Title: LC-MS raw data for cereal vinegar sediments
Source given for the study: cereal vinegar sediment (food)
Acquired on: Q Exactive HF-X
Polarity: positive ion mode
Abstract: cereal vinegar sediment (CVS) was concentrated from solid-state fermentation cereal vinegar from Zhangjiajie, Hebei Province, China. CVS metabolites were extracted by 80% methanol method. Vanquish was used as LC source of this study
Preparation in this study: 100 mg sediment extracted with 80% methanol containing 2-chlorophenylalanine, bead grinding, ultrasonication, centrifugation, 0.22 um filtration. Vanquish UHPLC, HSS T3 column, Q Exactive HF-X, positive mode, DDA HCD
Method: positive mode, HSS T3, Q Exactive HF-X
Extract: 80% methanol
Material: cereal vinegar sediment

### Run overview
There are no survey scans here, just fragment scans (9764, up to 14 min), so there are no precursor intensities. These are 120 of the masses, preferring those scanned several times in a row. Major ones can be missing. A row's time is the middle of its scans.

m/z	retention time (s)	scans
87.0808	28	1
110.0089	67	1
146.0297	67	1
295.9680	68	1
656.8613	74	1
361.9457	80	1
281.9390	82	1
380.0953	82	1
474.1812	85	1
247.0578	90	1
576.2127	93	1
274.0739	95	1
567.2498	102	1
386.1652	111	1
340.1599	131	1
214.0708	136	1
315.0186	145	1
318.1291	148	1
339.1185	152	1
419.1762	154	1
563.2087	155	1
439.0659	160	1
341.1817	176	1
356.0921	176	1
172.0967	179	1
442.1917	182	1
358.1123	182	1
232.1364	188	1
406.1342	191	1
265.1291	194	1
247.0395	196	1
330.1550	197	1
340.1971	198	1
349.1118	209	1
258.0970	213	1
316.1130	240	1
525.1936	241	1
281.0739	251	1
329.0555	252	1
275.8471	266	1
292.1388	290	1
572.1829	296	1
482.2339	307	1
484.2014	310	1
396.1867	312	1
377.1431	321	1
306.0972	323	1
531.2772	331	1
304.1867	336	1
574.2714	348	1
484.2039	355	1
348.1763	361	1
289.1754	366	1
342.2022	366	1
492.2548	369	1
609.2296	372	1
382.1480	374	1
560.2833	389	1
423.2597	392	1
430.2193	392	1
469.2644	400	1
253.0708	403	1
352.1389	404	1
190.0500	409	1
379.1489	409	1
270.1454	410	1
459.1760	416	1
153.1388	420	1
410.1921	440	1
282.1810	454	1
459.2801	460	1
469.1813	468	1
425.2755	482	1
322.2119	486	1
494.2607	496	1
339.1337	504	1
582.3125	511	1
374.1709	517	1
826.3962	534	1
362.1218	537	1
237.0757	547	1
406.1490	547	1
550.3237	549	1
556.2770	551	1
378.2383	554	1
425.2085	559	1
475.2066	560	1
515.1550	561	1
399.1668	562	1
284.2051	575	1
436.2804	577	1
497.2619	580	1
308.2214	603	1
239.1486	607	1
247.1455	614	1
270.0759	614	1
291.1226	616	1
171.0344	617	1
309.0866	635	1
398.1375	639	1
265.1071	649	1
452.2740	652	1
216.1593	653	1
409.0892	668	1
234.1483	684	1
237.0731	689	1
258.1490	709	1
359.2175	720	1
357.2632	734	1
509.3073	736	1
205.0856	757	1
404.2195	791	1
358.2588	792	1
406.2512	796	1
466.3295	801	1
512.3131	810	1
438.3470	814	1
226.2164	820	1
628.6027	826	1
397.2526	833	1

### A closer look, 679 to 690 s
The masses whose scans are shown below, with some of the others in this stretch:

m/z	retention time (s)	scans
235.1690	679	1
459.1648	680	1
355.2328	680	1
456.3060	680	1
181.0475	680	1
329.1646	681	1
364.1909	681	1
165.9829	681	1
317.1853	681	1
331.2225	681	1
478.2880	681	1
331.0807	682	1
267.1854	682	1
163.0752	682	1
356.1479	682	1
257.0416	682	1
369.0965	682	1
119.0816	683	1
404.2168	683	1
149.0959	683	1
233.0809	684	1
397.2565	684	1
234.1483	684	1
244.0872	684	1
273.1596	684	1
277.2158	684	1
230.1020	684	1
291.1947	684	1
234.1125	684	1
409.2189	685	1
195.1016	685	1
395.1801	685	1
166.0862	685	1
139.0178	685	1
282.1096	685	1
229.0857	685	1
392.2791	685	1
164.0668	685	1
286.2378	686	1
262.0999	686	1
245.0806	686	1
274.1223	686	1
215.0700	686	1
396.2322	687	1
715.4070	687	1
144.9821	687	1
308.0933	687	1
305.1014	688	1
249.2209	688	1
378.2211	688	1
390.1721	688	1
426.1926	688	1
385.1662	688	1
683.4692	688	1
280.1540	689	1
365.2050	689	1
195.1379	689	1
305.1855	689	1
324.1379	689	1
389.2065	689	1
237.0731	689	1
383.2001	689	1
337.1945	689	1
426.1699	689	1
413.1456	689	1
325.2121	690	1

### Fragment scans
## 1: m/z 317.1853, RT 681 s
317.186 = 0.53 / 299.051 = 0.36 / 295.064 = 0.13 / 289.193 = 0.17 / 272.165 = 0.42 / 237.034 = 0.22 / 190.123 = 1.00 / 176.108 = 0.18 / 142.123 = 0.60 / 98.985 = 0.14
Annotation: Neutral losses: CO to 289.193, CH3NO to 272.165. By mass alone: 142.123 C8H16NO+. Ranked ion formulas (unconfirmed): C18H25N2O3+ 0.33.

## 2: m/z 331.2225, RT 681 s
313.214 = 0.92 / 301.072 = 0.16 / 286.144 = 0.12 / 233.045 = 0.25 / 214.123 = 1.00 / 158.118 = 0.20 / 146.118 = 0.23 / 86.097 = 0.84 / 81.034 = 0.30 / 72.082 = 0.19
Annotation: Ion formula probably C16H31N2O5+. Likely class: Carboxylic acids and derivatives.
Peaks: 313.214 C16H29N2O4+ (loss of H2O) | 214.123 C14H16NO+ | 158.118 C8H16NO2+ | 146.118 C7H16NO2+ | 86.097 C5H12N+ | 81.034 C5H5O+ | 72.082 C4H10N+

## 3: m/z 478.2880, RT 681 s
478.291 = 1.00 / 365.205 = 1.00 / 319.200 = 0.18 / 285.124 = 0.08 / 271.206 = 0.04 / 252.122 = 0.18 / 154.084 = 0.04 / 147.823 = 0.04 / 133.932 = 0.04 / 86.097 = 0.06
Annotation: C23H41N3NaO6+; most likely C23H41N3O6 as [M+Na]+. No structure assigned.
Peaks: 478.291 precursor | 365.205 C17H30N2NaO5+ | 319.200 C16H28N2NaO3+ | 252.122 C11H19NNaO4+ | 154.084 C3H12N3O4+ | 86.097 C5H12N+

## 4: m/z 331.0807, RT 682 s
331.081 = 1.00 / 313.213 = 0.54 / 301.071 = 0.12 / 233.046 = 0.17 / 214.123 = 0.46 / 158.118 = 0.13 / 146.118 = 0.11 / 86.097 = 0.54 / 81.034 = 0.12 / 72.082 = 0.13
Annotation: Neutral losses: CH2O to 301.071. By mass alone: 146.118 C7H16NO2+, 86.097 C5H12N+, 81.034 C5H5O+, 72.082 C4H10N+.

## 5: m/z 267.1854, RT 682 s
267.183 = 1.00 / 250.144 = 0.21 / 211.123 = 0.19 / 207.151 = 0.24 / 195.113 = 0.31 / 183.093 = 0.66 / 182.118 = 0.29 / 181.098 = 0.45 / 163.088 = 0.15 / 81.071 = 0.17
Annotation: Neutral losses: C4H8 to 211.123. By mass alone: 81.071 C6H9+.

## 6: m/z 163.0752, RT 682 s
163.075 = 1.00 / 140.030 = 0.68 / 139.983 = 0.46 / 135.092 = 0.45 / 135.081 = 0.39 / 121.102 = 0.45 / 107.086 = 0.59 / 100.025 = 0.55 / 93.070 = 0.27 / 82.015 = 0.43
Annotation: Composition C10H11O2+; not identified further.

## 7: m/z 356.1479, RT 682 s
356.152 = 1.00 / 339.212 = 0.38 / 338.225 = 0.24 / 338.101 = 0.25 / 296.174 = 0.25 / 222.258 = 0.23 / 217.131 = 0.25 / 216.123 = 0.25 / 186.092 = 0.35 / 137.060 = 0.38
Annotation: Ion formula probably C20H22NO5+. A better scan would help confirm this.

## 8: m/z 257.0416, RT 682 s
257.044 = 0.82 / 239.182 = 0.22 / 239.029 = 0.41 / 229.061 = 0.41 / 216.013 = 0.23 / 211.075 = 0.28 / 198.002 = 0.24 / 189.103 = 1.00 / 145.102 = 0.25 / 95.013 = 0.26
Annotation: By mass alone: 95.013 C5H3O2+.

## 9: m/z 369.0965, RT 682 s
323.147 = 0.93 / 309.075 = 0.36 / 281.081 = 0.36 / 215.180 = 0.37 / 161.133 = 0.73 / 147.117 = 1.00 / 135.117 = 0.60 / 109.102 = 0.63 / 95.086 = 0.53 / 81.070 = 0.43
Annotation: C20H17O7+; most likely C20H16O7 as [M+H]+. No structure assigned.

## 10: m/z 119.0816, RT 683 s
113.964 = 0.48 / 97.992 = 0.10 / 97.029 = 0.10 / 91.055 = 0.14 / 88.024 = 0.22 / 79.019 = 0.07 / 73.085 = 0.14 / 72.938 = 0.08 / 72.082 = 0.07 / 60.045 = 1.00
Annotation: Ion formula probably C4H11N2O2+. This ion alone may not settle the call.

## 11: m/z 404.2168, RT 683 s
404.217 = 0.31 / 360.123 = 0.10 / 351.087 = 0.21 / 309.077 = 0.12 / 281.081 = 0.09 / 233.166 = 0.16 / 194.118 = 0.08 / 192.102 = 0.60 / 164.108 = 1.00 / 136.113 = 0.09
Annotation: By mass alone: 164.108 C10H14NO+, 136.113 C9H14N+.

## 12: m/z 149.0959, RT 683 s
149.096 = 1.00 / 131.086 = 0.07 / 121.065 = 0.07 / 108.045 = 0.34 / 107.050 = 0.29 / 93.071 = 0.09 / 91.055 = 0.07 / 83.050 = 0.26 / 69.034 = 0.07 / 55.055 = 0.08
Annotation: Composition C10H13O+; not identified further.
Peaks: 149.096 precursor | 131.086 C10H11+ (loss of H2O) | 121.065 C8H9O+ (loss of C2H4) | 107.050 C7H7O+ (loss of C3H6) | 93.071 C7H9+ (loss of C3H4O) | 91.055 C7H7+ (loss of C3H6O) | 83.050 C5H7O+ (loss of C5H6) | 69.034 C4H5O+ (loss of C6H8) | 55.055 C4H7+ (loss of C6H6O)

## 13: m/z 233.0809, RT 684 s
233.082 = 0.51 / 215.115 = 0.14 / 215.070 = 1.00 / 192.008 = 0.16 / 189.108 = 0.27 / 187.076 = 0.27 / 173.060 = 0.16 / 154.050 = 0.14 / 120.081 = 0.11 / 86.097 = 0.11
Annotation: Neutral losses: CH2O2 to 187.076, C2H4O2 to 173.060. By mass alone: 86.097 C5H12N+.

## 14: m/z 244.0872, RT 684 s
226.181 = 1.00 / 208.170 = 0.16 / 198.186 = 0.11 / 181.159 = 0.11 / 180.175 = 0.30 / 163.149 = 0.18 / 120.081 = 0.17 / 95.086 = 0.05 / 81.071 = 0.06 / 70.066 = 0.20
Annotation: By mass alone: 120.081 C8H10N+, 95.086 C7H11+, 81.071 C6H9+, 70.066 C4H8N+.

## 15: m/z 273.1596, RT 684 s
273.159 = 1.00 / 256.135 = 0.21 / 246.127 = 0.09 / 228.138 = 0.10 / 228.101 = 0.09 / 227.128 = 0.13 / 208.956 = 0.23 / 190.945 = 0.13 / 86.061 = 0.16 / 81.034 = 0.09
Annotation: Neutral losses: NH3 to 256.135. By mass alone: 86.061 C4H8NO+, 81.034 C5H5O+.

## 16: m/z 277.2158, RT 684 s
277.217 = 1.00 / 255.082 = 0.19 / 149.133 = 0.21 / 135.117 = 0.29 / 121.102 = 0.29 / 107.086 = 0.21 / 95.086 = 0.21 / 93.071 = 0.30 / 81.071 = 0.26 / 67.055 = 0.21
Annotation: Composition C18H29O2+; not identified further.
Peaks: 277.217 precursor | 149.133 C11H17+ | 135.117 C10H15+ | 121.102 C9H13+ | 107.086 C8H11+ | 95.086 C7H11+ | 93.071 C7H9+ | 81.071 C6H9+ | 67.055 C5H7+

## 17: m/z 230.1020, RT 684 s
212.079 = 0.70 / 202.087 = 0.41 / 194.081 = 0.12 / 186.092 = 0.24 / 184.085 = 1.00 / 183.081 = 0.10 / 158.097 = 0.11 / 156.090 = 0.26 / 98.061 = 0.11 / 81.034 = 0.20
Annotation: Ion formula probably C10H16NO5+. The call may need more than this one scan.

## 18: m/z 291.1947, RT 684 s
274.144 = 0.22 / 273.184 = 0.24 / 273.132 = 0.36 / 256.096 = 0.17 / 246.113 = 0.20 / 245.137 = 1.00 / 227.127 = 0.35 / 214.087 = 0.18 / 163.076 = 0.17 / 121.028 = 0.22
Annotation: Ion formula probably C18H27O3+. A better scan would help confirm this. Some main peaks are unassigned, so the spectrum may be mixed.

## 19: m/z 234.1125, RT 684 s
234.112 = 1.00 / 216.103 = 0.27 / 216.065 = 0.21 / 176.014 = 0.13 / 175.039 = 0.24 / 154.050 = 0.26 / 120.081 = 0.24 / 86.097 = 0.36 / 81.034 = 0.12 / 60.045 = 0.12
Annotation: Composition C13H16NO3+; not identified further.
Peaks: 234.112 precursor | 216.103 C13H14NO2+ (loss of H2O) | 175.039 C10H7O3+ (loss of C3H9N) | 154.050 C7H8NO3+ (loss of C6H8) | 120.081 C8H10N+ | 86.097 C5H12N+ | 81.034 C5H5O+ | 60.045 C2H6NO+

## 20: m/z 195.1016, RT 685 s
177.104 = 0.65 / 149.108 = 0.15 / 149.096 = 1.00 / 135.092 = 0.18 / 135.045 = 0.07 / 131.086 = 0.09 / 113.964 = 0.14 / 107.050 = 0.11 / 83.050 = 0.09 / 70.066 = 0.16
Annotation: Neutral losses: CH2O2 to 149.096. By mass alone: 149.108 C9H13N2+, 149.096 C10H13O+, 135.092 C8H11N2+, 131.086 C10H11+, 107.050 C7H7O+, 83.050 C5H7O+, 70.066 C4H8N+.

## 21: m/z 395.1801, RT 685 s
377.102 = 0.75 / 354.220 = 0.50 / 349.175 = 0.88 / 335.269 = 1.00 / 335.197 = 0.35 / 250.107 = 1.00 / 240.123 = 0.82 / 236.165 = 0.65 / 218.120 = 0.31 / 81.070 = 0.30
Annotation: By mass alone: 81.070 C6H9+.

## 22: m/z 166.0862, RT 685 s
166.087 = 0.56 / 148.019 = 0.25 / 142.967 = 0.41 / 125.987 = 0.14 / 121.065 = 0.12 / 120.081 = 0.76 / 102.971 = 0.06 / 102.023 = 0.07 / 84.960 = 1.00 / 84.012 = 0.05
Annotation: Composition C9H12NO2+; not identified further.

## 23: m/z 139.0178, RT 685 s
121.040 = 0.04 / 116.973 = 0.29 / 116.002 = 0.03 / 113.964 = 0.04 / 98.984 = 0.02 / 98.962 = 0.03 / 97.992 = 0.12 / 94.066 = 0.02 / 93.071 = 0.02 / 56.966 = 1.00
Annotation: Likely inorganic or metal-containing ion.

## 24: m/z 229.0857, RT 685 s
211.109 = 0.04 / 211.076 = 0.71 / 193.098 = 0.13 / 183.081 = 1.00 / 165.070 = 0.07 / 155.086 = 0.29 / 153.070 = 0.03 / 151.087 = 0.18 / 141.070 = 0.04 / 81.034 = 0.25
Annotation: C14H13O3+; most likely C14H12O3 as [M+H]+. No structure assigned.
Peaks: 211.076 C14H11O2+ (loss of H2O) | 183.081 C13H11O+ (loss of CH2O2) | 165.070 C13H9+ (loss of CH2O2 + H2O) | 155.086 C12H11+ (loss of C2H2O3) | 141.070 C11H9+ (loss of C3H4O3) | 81.034 C5H5O+

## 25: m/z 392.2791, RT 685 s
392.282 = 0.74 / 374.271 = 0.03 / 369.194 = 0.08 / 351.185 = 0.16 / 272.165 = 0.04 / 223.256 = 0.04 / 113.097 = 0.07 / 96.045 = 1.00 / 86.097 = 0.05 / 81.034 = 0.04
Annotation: Ranked ion formulas (unconfirmed): C23H38NO4+ 0.93. Under C23H38NO4+: assigned ions: 113.097 C7H13O+, 96.045 C5H6NO+, 86.097 C5H12N+, 81.034 C5H5O+.

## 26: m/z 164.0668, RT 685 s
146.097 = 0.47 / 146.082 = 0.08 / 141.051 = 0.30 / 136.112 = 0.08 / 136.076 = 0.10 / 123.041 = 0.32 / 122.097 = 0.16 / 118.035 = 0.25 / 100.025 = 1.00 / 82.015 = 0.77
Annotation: Unknown.

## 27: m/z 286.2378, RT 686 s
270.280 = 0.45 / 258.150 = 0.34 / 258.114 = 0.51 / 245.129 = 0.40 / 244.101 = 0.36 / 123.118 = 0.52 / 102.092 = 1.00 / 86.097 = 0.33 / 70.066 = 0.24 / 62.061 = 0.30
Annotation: Ion formula probably C16H32NO3+.

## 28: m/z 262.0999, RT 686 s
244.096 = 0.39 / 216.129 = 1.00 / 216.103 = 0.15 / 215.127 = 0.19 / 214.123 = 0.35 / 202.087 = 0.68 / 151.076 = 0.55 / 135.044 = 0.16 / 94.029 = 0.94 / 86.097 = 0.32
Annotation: By mass alone: 94.029 C5H4NO+.

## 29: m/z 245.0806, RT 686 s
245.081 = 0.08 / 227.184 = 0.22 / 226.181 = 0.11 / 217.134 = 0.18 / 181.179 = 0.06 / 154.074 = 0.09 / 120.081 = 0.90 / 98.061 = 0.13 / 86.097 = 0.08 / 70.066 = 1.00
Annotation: By mass alone: 98.061 C5H8NO+, 86.097 C5H12N+, 70.066 C4H8N+.

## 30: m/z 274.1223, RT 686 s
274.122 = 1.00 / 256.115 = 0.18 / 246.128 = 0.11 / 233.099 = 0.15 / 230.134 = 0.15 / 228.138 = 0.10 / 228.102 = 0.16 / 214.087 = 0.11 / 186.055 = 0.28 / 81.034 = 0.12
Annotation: Neutral losses: CO to 246.128, CO2 to 230.134. By mass alone: 81.034 C5H5O+.

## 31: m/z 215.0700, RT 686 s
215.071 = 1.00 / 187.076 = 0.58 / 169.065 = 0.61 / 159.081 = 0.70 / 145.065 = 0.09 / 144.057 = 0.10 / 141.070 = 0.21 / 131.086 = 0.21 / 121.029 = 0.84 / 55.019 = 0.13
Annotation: C13H11O3+; most likely C13H10O3 as [M+H]+. No structure assigned.
Peaks: 215.071 precursor | 187.076 C12H11O2+ (loss of CO) | 169.065 C12H9O+ (loss of CH2O2) | 159.081 C11H11O+ (loss of C2O2) | 145.065 C10H9O+ (loss of C3H2O2) | 144.057 C10H8O+• | 141.070 C11H9+ (loss of C2H2O3) | 131.086 C10H11+ (loss of C3O3) | 121.029 C7H5O2+ (loss of C6H6O) | 55.019 C3H3O+

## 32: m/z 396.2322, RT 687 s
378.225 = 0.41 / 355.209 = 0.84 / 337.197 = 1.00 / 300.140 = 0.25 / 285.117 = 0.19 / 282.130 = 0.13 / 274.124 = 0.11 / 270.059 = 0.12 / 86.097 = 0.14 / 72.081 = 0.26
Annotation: Neutral losses: H2O to 378.225. By mass alone: 86.097 C5H12N+, 72.081 C4H10N+.

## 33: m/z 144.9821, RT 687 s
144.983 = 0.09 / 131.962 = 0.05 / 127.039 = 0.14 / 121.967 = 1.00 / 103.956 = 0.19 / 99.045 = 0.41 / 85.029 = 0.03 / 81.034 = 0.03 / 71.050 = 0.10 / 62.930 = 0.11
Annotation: Likely inorganic or metal-containing ion.

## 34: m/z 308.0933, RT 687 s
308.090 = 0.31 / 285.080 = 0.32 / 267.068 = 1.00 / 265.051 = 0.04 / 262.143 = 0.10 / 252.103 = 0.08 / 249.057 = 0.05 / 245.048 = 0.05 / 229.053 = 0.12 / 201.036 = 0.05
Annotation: Likely metal adduct ion.

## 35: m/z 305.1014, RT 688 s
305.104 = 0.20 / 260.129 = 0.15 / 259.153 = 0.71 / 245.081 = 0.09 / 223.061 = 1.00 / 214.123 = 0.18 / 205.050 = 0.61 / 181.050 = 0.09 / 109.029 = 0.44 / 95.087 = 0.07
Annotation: C16H17O6+; most likely C16H16O6 as [M+H]+. No structure assigned.
Peaks: 305.104 precursor | 223.061 C11H11O5+ (loss of C5H6O) | 205.050 C11H9O4+ | 181.050 C9H9O4+ | 109.029 C6H5O2+ | 95.087 C7H11+

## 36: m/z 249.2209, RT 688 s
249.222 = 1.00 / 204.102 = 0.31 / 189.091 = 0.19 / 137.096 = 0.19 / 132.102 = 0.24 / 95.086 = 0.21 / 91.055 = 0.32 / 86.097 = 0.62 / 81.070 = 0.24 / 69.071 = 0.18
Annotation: By mass alone: 137.096 C9H13O+, 95.086 C7H11+, 91.055 C7H7+, 81.070 C6H9+, 69.071 C5H9+.

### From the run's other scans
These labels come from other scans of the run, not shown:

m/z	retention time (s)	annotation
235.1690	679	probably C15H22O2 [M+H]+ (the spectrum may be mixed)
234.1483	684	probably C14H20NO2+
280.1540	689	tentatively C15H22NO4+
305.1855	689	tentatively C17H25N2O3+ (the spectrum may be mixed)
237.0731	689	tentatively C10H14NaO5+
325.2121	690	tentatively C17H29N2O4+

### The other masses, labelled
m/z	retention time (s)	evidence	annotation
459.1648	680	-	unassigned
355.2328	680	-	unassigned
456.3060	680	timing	probably [M+H]+ of the molecule that gives 478.2880 (C23H41N3O6)
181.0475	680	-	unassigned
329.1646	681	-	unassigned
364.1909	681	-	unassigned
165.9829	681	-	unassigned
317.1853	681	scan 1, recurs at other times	unassigned (perhaps background, or a peak's tail)
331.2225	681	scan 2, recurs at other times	tentatively C16H31N2O5+ (perhaps background, or a peak's tail)
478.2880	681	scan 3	probably C23H41N3O6 [M+Na]+
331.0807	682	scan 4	unassigned
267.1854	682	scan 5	unassigned
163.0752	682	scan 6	probably C10H11O2+
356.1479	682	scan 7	tentatively C20H22NO5+
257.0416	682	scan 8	unassigned
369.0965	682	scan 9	probably C20H16O7 [M+H]+
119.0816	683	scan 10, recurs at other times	tentatively C4H11N2O2+ (perhaps background, or a peak's tail)
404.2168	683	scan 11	unassigned
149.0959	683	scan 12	C10H13O+
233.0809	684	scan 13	unassigned
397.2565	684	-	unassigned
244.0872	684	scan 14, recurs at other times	unassigned (perhaps background, or a peak's tail)
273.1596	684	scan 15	unassigned
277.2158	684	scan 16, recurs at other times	C18H29O2+ (perhaps background, or a peak's tail)
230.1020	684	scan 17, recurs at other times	tentatively C10H16NO5+ (perhaps background, or a peak's tail)
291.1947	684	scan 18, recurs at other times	tentatively C18H27O3+ (the spectrum may be mixed) (perhaps background, or a peak's tail)
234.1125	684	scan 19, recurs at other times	C13H16NO3+ (perhaps background, or a peak's tail)
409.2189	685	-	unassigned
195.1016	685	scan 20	unassigned
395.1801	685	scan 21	unassigned
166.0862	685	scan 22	probably C9H12NO2+
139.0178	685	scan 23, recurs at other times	probably an inorganic or metal-containing ion (perhaps background, or a peak's tail)
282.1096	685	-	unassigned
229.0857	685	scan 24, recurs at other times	probably C14H12O3 [M+H]+ (perhaps background, or a peak's tail)
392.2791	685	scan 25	unassigned
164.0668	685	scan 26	unassigned
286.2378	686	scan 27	tentatively C16H32NO3+
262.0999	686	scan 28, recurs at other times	unassigned (perhaps background, or a peak's tail)
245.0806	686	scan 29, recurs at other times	unassigned (perhaps background, or a peak's tail)
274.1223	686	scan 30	unassigned
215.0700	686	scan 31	probably C13H10O3 [M+H]+
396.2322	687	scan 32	unassigned
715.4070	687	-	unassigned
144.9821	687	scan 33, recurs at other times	probably an inorganic or metal-containing ion (perhaps background, or a peak's tail)
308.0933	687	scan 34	probably a metal adduct ion
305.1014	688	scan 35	probably C16H16O6 [M+H]+
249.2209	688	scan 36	unassigned
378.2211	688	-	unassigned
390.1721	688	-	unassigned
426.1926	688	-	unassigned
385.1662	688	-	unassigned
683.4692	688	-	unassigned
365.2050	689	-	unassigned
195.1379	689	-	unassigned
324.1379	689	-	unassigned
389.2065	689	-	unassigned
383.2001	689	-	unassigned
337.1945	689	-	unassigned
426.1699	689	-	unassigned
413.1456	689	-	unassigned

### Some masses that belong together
- At 681 s, 2 masses probably come from one molecule, C23H41N3O6: 478.2880 [M+Na]+ and 456.3060 [M+H]+.